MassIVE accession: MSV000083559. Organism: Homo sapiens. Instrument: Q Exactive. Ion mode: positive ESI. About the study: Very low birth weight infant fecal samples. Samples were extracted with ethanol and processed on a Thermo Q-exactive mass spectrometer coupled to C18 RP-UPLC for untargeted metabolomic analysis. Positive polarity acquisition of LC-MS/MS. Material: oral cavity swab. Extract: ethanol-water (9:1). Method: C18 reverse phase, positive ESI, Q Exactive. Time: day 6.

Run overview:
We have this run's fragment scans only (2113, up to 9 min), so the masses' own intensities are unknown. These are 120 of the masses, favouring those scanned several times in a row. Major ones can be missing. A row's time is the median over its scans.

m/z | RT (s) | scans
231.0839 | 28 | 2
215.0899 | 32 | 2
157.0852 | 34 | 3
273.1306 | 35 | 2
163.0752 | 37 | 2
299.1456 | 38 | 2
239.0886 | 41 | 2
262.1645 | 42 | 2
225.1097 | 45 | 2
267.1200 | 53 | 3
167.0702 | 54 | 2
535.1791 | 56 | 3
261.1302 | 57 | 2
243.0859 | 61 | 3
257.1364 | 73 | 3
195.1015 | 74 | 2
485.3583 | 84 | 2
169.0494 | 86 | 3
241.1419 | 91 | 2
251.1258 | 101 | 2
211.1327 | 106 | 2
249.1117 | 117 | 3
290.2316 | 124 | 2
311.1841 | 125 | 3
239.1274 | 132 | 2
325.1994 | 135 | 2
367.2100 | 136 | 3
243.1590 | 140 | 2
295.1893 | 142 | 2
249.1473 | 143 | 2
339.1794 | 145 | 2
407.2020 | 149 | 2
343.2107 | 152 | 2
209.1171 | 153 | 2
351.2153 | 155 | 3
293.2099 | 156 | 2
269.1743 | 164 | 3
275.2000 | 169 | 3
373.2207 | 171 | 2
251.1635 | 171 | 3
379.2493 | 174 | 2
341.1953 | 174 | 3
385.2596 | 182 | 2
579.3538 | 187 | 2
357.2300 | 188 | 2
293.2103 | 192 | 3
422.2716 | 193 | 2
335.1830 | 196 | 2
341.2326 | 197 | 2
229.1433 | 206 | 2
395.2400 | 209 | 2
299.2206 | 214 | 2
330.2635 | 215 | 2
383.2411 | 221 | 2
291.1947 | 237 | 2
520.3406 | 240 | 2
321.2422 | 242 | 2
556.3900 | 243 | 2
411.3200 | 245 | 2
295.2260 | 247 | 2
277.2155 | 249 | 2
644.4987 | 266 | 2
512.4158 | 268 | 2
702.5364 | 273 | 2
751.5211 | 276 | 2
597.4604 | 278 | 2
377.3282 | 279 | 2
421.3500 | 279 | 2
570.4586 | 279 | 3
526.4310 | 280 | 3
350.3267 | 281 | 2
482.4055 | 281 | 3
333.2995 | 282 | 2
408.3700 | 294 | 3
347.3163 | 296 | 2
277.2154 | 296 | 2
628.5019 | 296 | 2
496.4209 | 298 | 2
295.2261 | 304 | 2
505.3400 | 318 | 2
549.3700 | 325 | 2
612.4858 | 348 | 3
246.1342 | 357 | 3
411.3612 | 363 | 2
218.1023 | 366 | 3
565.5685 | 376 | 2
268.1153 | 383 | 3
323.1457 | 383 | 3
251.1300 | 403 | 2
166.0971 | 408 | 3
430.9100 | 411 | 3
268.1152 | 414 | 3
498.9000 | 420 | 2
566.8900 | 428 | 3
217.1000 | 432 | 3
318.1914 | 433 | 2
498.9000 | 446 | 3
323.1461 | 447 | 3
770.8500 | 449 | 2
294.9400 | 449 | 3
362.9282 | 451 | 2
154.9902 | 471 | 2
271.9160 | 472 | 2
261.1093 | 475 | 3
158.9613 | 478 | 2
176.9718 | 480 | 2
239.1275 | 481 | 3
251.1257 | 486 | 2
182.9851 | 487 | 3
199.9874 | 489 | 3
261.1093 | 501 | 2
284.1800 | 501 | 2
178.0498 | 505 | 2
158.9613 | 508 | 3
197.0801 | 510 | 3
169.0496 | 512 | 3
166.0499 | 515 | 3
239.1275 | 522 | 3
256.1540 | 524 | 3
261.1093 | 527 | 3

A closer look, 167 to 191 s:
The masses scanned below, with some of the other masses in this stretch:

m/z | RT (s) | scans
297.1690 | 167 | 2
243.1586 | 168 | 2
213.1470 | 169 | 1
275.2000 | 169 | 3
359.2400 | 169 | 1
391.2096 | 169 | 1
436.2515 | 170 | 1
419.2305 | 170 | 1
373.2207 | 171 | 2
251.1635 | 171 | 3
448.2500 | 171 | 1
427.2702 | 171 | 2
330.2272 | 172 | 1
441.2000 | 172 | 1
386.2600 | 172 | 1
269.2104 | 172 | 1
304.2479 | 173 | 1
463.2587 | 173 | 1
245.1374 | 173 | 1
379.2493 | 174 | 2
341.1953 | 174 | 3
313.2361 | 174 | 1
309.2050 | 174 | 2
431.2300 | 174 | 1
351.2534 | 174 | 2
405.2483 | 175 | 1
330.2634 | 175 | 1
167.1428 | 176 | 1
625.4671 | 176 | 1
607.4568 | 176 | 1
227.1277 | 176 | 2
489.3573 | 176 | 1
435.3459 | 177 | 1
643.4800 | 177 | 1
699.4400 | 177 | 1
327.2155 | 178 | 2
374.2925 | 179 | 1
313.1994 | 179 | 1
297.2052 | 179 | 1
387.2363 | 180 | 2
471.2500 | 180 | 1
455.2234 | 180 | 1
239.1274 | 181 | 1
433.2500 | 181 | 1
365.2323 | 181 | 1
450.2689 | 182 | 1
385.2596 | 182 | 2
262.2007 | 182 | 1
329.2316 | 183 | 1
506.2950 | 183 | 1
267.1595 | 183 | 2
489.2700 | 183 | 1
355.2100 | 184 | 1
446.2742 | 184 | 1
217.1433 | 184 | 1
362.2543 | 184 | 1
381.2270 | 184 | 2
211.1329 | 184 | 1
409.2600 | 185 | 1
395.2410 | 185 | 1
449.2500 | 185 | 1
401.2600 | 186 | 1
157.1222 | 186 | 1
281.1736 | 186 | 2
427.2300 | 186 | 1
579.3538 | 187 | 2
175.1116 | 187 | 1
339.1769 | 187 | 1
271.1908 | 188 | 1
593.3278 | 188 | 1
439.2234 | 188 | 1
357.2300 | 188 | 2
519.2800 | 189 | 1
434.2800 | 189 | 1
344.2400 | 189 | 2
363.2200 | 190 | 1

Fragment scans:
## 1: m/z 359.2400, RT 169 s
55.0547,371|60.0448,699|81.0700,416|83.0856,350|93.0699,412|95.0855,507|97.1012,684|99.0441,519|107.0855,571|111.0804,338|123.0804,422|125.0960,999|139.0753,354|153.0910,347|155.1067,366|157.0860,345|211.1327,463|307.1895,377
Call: Ion formula probably C19H35O6+.
Fragment ions:
307.1895 C18H27O4+
211.1327 C12H19O3+
157.0860 C8H13O3+
155.1067 C9H15O2+
153.0910 C9H13O2+
139.0753 C8H11O2+
111.0804 C7H11O+
107.0855 C8H11+
99.0441 C5H7O2+
97.1012 C7H13+
95.0855 C7H11+
93.0699 C7H9+
83.0856 C6H11+
81.0700 C6H9+
55.0547 C4H7+

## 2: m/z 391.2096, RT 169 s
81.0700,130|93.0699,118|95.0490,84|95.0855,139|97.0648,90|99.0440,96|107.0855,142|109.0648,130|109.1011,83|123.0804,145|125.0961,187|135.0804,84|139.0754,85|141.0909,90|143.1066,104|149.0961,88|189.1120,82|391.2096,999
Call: Ion formula probably C20H32NaO6+. This scan alone may not settle the call.
Fragment ions:
391.2096 precursor
189.1120 C9H17O4+
143.1066 C8H15O2+
141.0909 C8H13O2+
139.0754 C8H11O2+
109.1011 C8H13+
109.0648 C7H9O+
107.0855 C8H11+
99.0440 C5H7O2+
97.0648 C6H9O+
95.0855 C7H11+
95.0490 C6H7O+
93.0699 C7H9+
81.0700 C6H9+

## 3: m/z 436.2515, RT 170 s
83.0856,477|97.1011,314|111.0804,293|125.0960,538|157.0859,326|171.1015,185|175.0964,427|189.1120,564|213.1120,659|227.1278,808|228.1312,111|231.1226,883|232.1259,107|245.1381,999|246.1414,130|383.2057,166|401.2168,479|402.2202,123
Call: Ion formula probably C20H38NO9+.
Fragment ions:
401.2168 C20H33O8+ (H2O + NH3 lost)
383.2057 C20H31O7+ (2 H2O + NH3 lost)
245.1381 C12H21O5+
231.1226 C11H19O5+
227.1278 C12H19O4+
213.1120 C11H17O4+
189.1120 C9H17O4+
175.0964 C8H15O4+
171.1015 C9H15O3+
157.0859 C8H13O3+
111.0804 C7H11O+
97.1011 C7H13+
83.0856 C6H11+

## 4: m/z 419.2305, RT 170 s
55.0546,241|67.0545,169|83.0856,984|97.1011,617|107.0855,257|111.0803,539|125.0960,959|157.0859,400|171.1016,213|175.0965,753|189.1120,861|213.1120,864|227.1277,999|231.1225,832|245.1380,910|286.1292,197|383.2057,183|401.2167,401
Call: Ion formula probably C20H35O9+.
Fragment ions:
401.2167 C20H33O8+ (H2O lost)
383.2057 C20H31O7+ (2 H2O lost)
245.1380 C12H21O5+
231.1225 C11H19O5+
227.1277 C12H19O4+
213.1120 C11H17O4+
189.1120 C9H17O4+
175.0965 C8H15O4+
171.1016 C9H15O3+
157.0859 C8H13O3+
111.0803 C7H11O+
107.0855 C8H11+
97.1011 C7H13+
83.0856 C6H11+
67.0545 C5H7+
55.0546 C4H7+

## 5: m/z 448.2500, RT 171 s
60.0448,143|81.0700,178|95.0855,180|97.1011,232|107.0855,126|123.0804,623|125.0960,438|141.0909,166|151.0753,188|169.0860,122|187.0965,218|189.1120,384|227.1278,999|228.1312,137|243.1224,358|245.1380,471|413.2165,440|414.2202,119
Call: Ion formula probably C21H38NO9+.
Fragment ions:
413.2165 C21H33O8+ (H2O + NH3 lost)
245.1380 C12H21O5+
243.1224 C12H19O5+
227.1278 C12H19O4+
189.1120 C9H17O4+
187.0965 C9H15O4+
169.0860 C9H13O3+
151.0753 C9H11O2+
141.0909 C8H13O2+
107.0855 C8H11+
97.1011 C7H13+
95.0855 C7H11+
81.0700 C6H9+

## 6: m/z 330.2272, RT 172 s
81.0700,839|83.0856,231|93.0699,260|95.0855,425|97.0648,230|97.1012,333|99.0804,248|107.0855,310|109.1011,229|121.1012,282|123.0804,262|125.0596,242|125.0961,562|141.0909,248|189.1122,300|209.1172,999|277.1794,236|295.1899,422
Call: C17H32NO5+; most likely C17H28O5 as [M+NH4]+. No structure assigned.
Fragment ions:
295.1899 C17H27O4+ (H2O + NH3 lost)
277.1794 C17H25O3+ (2 H2O + NH3 lost)
189.1122 C9H17O4+
141.0909 C8H13O2+
125.0596 C7H9O2+
109.1011 C8H13+
107.0855 C8H11+
99.0804 C6H11O+
97.1012 C7H13+
97.0648 C6H9O+
95.0855 C7H11+
93.0699 C7H9+
83.0856 C6H11+
81.0700 C6H9+

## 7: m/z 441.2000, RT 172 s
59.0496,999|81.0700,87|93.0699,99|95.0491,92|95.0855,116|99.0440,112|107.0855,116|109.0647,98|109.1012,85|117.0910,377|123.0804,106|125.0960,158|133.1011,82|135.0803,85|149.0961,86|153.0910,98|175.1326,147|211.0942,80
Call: Low-mass fragments fit 109.1012 C8H13+, 107.0855 C8H11+, 95.0855 C7H11+, 93.0699 C7H9+, 81.0700 C6H9+, 59.0496 C3H7O+. Formula: undetermined. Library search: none.

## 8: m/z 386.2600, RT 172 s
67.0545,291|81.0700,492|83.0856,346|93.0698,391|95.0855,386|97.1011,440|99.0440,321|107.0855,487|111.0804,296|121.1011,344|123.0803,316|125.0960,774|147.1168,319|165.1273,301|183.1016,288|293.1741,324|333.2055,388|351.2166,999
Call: Low-mass fragments fit 147.1168 C11H15+, 107.0855 C8H11+, 97.1011 C7H13+, 95.0855 C7H11+, 93.0698 C7H9+, 83.0856 C6H11+, 81.0700 C6H9+, 67.0545 C5H7+. Formula: undetermined. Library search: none.

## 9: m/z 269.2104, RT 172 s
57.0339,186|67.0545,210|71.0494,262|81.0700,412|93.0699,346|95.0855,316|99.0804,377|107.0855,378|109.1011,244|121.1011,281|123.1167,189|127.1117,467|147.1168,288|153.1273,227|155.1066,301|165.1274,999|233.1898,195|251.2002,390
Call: Composition C16H29O3+; not identified further.
Fragment ions:
251.2002 C16H27O2+ (H2O lost)
233.1898 C16H25O+ (2 H2O lost)
165.1274 C11H17O+
155.1066 C9H15O2+
153.1273 C10H17O+
147.1168 C11H15+
127.1117 C8H15O+
123.1167 C9H15+
109.1011 C8H13+
107.0855 C8H11+
99.0804 C6H11O+
95.0855 C7H11+
93.0699 C7H9+
81.0700 C6H9+
71.0494 C4H7O+
67.0545 C5H7+
57.0339 C3H5O+

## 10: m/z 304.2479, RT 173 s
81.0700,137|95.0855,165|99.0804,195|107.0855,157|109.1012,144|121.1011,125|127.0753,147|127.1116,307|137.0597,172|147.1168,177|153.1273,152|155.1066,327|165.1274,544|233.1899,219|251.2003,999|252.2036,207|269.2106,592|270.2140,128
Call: C16H34NO4+; most likely C16H30O4 as [M+NH4]+. No structure assigned.
Fragment ions:
269.2106 C16H29O3+ (H2O + NH3 lost)
251.2003 C16H27O2+ (2 H2O + NH3 lost)
233.1899 C16H25O+
165.1274 C11H17O+
155.1066 C9H15O2+
153.1273 C10H17O+
147.1168 C11H15+
137.0597 C8H9O2+
127.1116 C8H15O+
127.0753 C7H11O2+
109.1012 C8H13+
107.0855 C8H11+
99.0804 C6H11O+
95.0855 C7H11+
81.0700 C6H9+

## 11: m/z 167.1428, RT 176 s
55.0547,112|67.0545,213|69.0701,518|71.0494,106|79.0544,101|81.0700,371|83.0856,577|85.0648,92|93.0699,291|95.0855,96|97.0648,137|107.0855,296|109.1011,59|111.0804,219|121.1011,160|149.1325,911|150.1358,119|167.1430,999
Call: Composition C11H19O+; not identified further.
Fragment ions:
167.1430 precursor
149.1325 C11H17+ (H2O lost)
111.0804 C7H11O+ (C4H8 lost)
109.1011 C8H13+ (C3H6O lost)
107.0855 C8H11+ (C3H8O lost)
97.0648 C6H9O+ (C5H10 lost)
95.0855 C7H11+ (C4H8O lost)
93.0699 C7H9+ (C4H10O lost)
85.0648 C5H9O+ (C6H10 lost)
83.0856 C6H11+ (C5H8O lost)
81.0700 C6H9+ (C5H10O lost)
79.0544 C6H7+ (C5H12O lost)
71.0494 C4H7O+ (C7H12 lost)
69.0701 C5H9+ (C6H10O lost)
67.0545 C5H7+
55.0547 C4H7+

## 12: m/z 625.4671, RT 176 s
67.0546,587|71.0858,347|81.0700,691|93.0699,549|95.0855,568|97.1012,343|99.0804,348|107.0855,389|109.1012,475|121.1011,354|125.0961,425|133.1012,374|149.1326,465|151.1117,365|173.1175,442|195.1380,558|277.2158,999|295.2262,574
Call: Composition C36H65O8+; not identified further.
Fragment ions:
295.2262 C18H31O3+
277.2158 C18H29O2+
195.1380 C12H19O2+
173.1175 C9H17O3+
151.1117 C10H15O+
149.1326 C11H17+
109.1012 C8H13+
107.0855 C8H11+
99.0804 C6H11O+
97.1012 C7H13+
95.0855 C7H11+
93.0699 C7H9+
81.0700 C6H9+
71.0858 C5H11+
67.0546 C5H7+

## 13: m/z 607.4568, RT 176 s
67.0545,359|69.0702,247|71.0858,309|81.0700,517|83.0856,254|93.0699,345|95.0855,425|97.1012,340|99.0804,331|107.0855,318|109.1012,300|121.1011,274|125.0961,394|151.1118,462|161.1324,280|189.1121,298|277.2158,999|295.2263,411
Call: Composition C36H63O7+; not identified further. Another ion of the same compound would help confirm this.
Fragment ions:
295.2263 C18H31O3+
277.2158 C18H29O2+
189.1121 C9H17O4+
161.1324 C12H17+
151.1118 C10H15O+
109.1012 C8H13+
107.0855 C8H11+
99.0804 C6H11O+
97.1012 C7H13+
95.0855 C7H11+
93.0699 C7H9+
83.0856 C6H11+
81.0700 C6H9+
71.0858 C5H11+
69.0702 C5H9+
67.0545 C5H7+

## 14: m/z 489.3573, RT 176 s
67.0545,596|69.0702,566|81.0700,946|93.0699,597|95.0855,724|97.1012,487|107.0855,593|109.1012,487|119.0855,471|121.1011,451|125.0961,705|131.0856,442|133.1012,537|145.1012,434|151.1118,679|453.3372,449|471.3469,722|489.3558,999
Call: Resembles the [M+H-H2O]+ spectrum of alisol A 24-acetate (CC(=O)OC(C(O)CC(C)C1=C2CC(O)C3C4(C)CCC(=O)C(C)(C)C4CCC3(C)C2(C)CC1)C(C)(C)O, m/z 515.3731); the precursor differs by -C2H2. Ion formula C30H49O5+. The scaffold is a hypothesis.
Fragment ions:
489.3558 precursor
151.1118 C10H15O+
145.1012 C11H13+
131.0856 C10H11+
119.0855 C9H11+
109.1012 C8H13+
107.0855 C8H11+
97.1012 C7H13+
95.0855 C7H11+
93.0699 C7H9+
81.0700 C6H9+
69.0702 C5H9+
67.0545 C5H7+

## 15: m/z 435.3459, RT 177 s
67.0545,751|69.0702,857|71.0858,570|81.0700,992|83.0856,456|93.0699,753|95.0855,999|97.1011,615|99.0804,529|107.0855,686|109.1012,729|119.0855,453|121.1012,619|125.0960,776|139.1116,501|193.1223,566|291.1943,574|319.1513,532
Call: Composition C27H47O4+; not identified further.
Fragment ions:
291.1943 C18H27O3+
193.1223 C12H17O2+
139.1116 C9H15O+
119.0855 C9H11+
109.1012 C8H13+
107.0855 C8H11+
99.0804 C6H11O+
97.1011 C7H13+
95.0855 C7H11+
93.0699 C7H9+
83.0856 C6H11+
81.0700 C6H9+
71.0858 C5H11+
69.0702 C5H9+
67.0545 C5H7+

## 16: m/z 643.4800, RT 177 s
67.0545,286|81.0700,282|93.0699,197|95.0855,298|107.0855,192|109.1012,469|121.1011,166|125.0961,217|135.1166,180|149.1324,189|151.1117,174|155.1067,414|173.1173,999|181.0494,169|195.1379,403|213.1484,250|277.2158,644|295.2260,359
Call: Ion formula probably C36H67O9+. Another ion of the same compound would help confirm this.
Fragment ions:
295.2260 C18H31O3+
277.2158 C18H29O2+
213.1484 C12H21O3+
195.1379 C12H19O2+
181.0494 C9H9O4+
173.1173 C9H17O3+
155.1067 C9H15O2+
151.1117 C10H15O+
149.1324 C11H17+
135.1166 C10H15+
109.1012 C8H13+
107.0855 C8H11+
95.0855 C7H11+
93.0699 C7H9+
81.0700 C6H9+
67.0545 C5H7+

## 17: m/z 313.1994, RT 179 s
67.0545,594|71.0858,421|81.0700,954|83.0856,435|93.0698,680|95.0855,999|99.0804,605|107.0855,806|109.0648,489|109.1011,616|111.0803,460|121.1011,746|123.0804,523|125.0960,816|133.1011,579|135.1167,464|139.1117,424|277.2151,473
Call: Composition C17H29O5+; not identified further. Another ion of the same compound would help confirm this.
Fragment ions:
139.1117 C9H15O+
135.1167 C10H15+
111.0803 C7H11O+
109.1011 C8H13+
109.0648 C7H9O+
107.0855 C8H11+
99.0804 C6H11O+
95.0855 C7H11+
93.0698 C7H9+
83.0856 C6H11+
81.0700 C6H9+
71.0858 C5H11+
67.0545 C5H7+

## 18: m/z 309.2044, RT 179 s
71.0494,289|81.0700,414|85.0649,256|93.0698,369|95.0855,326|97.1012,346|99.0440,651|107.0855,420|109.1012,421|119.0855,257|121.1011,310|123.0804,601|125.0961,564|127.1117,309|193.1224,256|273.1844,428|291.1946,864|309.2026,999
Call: Comes out with scan 10, and the two masses fit one molecule, C16H30O4, as [M+NH4]+ there and [M+Na]+ here. Without that clue: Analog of FA 18:4;O; mass difference +15.9949, +O. Ion C18H29O4+, neutral C18H28O4. The scaffold is a hypothesis.
Fragment ions:
309.2026 precursor
291.1946 C18H27O3+ (H2O lost)
273.1844 C18H25O2+ (2 H2O lost)
193.1224 C12H17O2+
119.0855 C9H11+
109.1012 C8H13+
107.0855 C8H11+
99.0440 C5H7O2+
97.1012 C7H13+
95.0855 C7H11+
93.0698 C7H9+
85.0649 C5H9O+
81.0700 C6H9+
71.0494 C4H7O+

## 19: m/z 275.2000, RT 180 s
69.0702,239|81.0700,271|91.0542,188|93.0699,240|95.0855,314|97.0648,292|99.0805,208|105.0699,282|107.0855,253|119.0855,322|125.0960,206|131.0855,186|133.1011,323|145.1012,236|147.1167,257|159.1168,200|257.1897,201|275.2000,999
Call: Composition C18H27O2+; not identified further. Likely class: Fatty Acyls.
Fragment ions:
275.2000 precursor
257.1897 C18H25O+ (H2O lost)
159.1168 C12H15+
147.1167 C11H15+
145.1012 C11H13+
131.0855 C10H11+
119.0855 C9H11+
107.0855 C8H11+
105.0699 C8H9+
99.0805 C6H11O+
97.0648 C6H9O+
95.0855 C7H11+
93.0699 C7H9+
91.0542 C7H7+
81.0700 C6H9+
69.0702 C5H9+

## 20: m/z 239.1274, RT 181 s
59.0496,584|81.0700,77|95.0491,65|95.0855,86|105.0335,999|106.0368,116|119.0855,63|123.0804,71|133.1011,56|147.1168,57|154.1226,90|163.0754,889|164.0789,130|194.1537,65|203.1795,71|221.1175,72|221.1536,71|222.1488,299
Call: C13H19O4+; most likely C13H18O4 as [M+H]+. No structure assigned. Likely class: Benzene and substituted derivatives.
Candidates for C13H18O4 [M+H]+, with the chance of each:
1-(2-hydroxypropoxy)propan-2-yl benzoate, CC(O)COCC(C)OC(=O)c1ccccc1: 10%
something else: 90%
Fragment ions:
221.1175 C13H17O3+ (H2O lost)
163.0754 C10H11O2+ (C3H8O2 lost)
147.1168 C11H15+ (C2H4O4 lost)
119.0855 C9H11+
105.0335 C7H5O+
95.0855 C7H11+
95.0491 C6H7O+
81.0700 C6H9+
59.0496 C3H7O+

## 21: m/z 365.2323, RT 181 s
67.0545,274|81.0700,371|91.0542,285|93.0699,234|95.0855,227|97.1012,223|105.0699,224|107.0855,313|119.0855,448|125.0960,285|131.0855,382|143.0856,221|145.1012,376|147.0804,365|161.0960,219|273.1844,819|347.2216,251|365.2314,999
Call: Composition C21H33O5+; not identified further.
Fragment ions:
365.2314 precursor
347.2216 C21H31O4+ (H2O lost)
273.1844 C18H25O2+ (C3H8O3 lost)
161.0960 C11H13O+
147.0804 C10H11O+
145.1012 C11H13+
143.0856 C11H11+
131.0855 C10H11+
119.0855 C9H11+
107.0855 C8H11+
105.0699 C8H9+
97.1012 C7H13+
95.0855 C7H11+
93.0699 C7H9+
91.0542 C7H7+
81.0700 C6H9+
67.0545 C5H7+

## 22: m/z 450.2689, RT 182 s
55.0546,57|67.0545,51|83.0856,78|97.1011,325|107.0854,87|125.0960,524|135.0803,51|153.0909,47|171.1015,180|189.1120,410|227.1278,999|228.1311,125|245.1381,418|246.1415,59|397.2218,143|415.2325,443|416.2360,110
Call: Ion formula probably C21H40NO9+.
Fragment ions:
415.2325 C21H35O8+ (H2O + NH3 lost)
397.2218 C21H33O7+ (2 H2O + NH3 lost)
245.1381 C12H21O5+
227.1278 C12H19O4+
189.1120 C9H17O4+
171.1015 C9H15O3+
153.0909 C9H13O2+
107.0854 C8H11+
97.1011 C7H13+
83.0856 C6H11+
67.0545 C5H7+
55.0546 C4H7+

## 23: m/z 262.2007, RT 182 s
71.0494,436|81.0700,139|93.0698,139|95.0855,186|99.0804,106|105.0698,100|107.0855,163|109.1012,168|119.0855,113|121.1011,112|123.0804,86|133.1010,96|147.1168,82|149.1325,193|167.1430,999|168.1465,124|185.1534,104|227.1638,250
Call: C13H28NO4+; most likely C13H24O4 as [M+NH4]+. No structure assigned.
Fragment ions:
227.1638 C13H23O3+ (H2O + NH3 lost)
185.1534 C11H21O2+ (C2H7NO2 lost)
167.1430 C11H19O+
149.1325 C11H17+
147.1168 C11H15+
119.0855 C9H11+
109.1012 C8H13+
107.0855 C8H11+
105.0698 C8H9+
99.0804 C6H11O+
95.0855 C7H11+
93.0698 C7H9+
81.0700 C6H9+
71.0494 C4H7O+

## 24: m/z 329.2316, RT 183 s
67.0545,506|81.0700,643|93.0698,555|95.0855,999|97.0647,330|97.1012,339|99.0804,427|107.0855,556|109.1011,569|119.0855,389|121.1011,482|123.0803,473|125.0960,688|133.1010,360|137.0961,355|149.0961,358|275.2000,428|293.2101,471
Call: Composition C18H33O5+; not identified further.
Fragment ions:
293.2101 C18H29O3+ (2 H2O lost)
275.2000 C18H27O2+ (3 H2O lost)
137.0961 C9H13O+
119.0855 C9H11+
109.1011 C8H13+
107.0855 C8H11+
99.0804 C6H11O+
97.1012 C7H13+
97.0647 C6H9O+
95.0855 C7H11+
93.0698 C7H9+
81.0700 C6H9+
67.0545 C5H7+

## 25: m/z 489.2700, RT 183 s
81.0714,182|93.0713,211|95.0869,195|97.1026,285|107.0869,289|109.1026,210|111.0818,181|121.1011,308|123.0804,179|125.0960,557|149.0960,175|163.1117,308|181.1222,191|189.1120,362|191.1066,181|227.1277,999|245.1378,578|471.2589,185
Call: Composition C24H41O10+; not identified further.
Fragment ions:
471.2589 C24H39O9+ (H2O lost)
245.1378 C12H21O5+
227.1277 C12H19O4+
191.1066 C12H15O2+
189.1120 C9H17O4+
181.1222 C11H17O2+
163.1117 C11H15O+

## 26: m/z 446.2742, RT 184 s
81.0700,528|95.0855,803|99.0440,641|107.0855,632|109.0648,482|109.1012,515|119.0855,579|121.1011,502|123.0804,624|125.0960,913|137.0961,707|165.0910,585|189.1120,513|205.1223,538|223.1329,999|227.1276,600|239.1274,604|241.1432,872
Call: C22H40NO8+; most likely C22H36O8 as [M+NH4]+. No structure assigned. This scan alone may not settle the call.
Candidates for C22H36O8 [M+NH4]+, with the chance of each:
CC1(C)OCC(C2OC(C)(C)OC2C=CC2OC(C)(C)OC2C2COC(C)(C)O2)O1: 9%
CCOC(=O)CC1OC2CC3OC4COC(C)(C)OC4CCC3OC2(C)CC1(C)O: 3%
something else: 88%
Fragment ions:
241.1432 C13H21O4+
239.1274 C13H19O4+
227.1276 C12H19O4+
223.1329 C13H19O3+
205.1223 C13H17O2+
189.1120 C9H17O4+
165.0910 C10H13O2+
137.0961 C9H13O+
119.0855 C9H11+
109.1012 C8H13+
109.0648 C7H9O+
107.0855 C8H11+
99.0440 C5H7O2+
95.0855 C7H11+
81.0700 C6H9+

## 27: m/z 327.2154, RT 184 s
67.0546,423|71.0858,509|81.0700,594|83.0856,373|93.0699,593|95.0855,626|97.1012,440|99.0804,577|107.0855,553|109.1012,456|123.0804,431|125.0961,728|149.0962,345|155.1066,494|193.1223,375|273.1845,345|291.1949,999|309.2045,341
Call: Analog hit: FA 18:3;O2 | [M+H-H2O]+ | delta +34.0055 | +H2O2. That gives C18H31O5+. Treat the relationship as a lead only.
Fragment ions:
309.2045 C18H29O4+ (H2O lost)
193.1223 C12H17O2+
155.1066 C9H15O2+
109.1012 C8H13+
107.0855 C8H11+
97.1012 C7H13+
95.0855 C7H11+
93.0699 C7H9+
83.0856 C6H11+
81.0700 C6H9+
67.0546 C5H7+

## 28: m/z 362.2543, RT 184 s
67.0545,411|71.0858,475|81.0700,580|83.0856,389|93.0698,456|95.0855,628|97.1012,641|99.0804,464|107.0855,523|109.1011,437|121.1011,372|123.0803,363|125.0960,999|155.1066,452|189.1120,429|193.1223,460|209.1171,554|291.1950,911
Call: C18H36NO6+; most likely C18H32O6 as [M+NH4]+. No structure assigned.
Fragment ions:
291.1950 C18H27O3+
193.1223 C12H17O2+
189.1120 C9H17O4+
155.1066 C9H15O2+
109.1011 C8H13+
107.0855 C8H11+
99.0804 C6H11O+
97.1012 C7H13+
95.0855 C7H11+
93.0698 C7H9+
83.0856 C6H11+
81.0700 C6H9+
71.0858 C5H11+
67.0545 C5H7+

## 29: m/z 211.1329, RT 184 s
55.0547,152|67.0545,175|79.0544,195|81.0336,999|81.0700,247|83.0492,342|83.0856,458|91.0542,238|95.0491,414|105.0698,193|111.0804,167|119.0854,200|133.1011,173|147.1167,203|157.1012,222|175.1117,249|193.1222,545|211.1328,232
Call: Composition C12H19O3+; not identified further.
Fragment ions:
211.1328 precursor
193.1222 C12H17O2+ (H2O lost)
175.1117 C12H15O+ (2 H2O lost)
157.1012 C12H13+ (3 H2O lost)
147.1167 C11H15+ (CH2O2 + H2O lost)
119.0854 C9H11+ (C3H8O3 lost)
111.0804 C7H11O+
105.0698 C8H9+
95.0491 C6H7O+
91.0542 C7H7+
83.0856 C6H11+
83.0492 C5H7O+
81.0700 C6H9+
81.0336 C5H5O+
79.0544 C6H7+
67.0545 C5H7+
55.0547 C4H7+

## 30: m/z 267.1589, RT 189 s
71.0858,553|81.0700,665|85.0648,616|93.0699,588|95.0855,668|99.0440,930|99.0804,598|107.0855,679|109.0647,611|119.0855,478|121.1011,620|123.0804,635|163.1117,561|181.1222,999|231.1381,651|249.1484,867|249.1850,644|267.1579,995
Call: Composition C15H23O4+; not identified further.
Candidates, with the chance of each:
CC1=COC2OC3(C)CCC4C(C)CCC1C24OO3 as [M+H]+: 18%
Dihydroartemisinin, CC1CCC2C(C)C(O)OC3OC4(C)CCC1C32OO4 as [M+H-H2O]+: 8%
something else: 74%
Fragment ions:
267.1579 precursor
249.1484 C15H21O3+ (H2O lost)
231.1381 C15H19O2+ (2 H2O lost)
181.1222 C11H17O2+ (C4H6O2 lost)
163.1117 C11H15O+
119.0855 C9H11+
109.0647 C7H9O+
107.0855 C8H11+
99.0804 C6H11O+
99.0440 C5H7O2+
95.0855 C7H11+
93.0699 C7H9+
85.0648 C5H9O+
81.0700 C6H9+
71.0858 C5H11+

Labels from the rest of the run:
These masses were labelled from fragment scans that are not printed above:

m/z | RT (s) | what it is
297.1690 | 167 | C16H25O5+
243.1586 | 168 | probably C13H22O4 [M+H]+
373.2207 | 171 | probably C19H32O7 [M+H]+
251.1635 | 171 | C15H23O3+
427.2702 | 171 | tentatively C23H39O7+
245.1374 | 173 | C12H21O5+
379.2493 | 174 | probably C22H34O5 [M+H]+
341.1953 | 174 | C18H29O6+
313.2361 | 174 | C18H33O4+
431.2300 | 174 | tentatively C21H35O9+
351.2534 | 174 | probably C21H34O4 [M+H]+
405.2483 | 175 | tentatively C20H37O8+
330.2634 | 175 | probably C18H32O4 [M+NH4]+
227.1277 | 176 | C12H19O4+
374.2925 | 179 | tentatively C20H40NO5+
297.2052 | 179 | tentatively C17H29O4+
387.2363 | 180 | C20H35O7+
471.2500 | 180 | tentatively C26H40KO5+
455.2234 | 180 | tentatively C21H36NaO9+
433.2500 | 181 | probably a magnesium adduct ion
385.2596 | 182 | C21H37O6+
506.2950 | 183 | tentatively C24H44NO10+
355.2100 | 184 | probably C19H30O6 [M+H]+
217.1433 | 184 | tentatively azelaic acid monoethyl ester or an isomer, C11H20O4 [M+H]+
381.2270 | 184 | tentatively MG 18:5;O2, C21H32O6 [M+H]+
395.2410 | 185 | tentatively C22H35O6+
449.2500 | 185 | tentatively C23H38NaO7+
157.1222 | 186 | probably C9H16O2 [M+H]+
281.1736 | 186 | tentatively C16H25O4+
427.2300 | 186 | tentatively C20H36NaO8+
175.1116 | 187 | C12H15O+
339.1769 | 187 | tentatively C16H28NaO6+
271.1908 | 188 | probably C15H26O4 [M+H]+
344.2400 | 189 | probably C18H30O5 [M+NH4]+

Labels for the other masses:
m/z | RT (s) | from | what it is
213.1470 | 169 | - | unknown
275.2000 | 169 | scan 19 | C18H27O2+
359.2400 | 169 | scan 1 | tentatively C19H35O6+
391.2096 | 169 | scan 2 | tentatively C20H32NaO6+
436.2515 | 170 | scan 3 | tentatively C20H38NO9+
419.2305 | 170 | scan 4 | tentatively C20H35O9+
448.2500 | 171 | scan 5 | tentatively C21H38NO9+
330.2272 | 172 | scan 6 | probably C17H28O5 [M+NH4]+
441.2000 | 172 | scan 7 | unknown
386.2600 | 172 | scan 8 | unknown
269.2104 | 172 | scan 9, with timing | probably [M+H-H2O]+ of the molecule that gives 304.2479 (C16H30O4)
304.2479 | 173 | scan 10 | probably C16H30O4 [M+NH4]+
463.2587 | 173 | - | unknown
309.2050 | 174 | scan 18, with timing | C18H29O4+, though it may just be [M+Na]+ of the molecule that gives 304.2479 (C16H30O4)
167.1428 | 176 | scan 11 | C11H19O+
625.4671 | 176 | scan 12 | C36H65O8+
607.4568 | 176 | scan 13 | probably C36H63O7+
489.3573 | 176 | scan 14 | C30H49O5+
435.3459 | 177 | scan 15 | C27H47O4+
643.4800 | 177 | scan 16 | tentatively C36H67O9+
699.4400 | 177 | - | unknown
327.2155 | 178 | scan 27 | C18H31O5+
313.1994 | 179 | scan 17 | probably C17H29O5+
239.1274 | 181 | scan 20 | probably C13H18O4 [M+H]+
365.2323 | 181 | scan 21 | C21H33O5+
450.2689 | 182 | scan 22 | tentatively C21H40NO9+
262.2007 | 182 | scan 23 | probably C13H24O4 [M+NH4]+
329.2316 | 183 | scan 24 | C18H33O5+
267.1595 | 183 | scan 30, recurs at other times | C15H23O4+ (perhaps background, or a peak's tail)
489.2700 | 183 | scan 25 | C24H41O10+
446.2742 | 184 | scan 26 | probably C22H36O8 [M+NH4]+
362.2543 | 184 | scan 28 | probably C18H32O6 [M+NH4]+
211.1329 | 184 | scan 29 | C12H19O3+
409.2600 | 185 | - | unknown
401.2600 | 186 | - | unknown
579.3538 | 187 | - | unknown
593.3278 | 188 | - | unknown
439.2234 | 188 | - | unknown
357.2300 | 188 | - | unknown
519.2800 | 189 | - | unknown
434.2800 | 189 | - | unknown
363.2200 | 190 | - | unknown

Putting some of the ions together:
- At 173 s, 2 masses probably come from one molecule, C16H30O4: 304.2479 [M+NH4]+ and 269.2104 [M+H-H2O]+.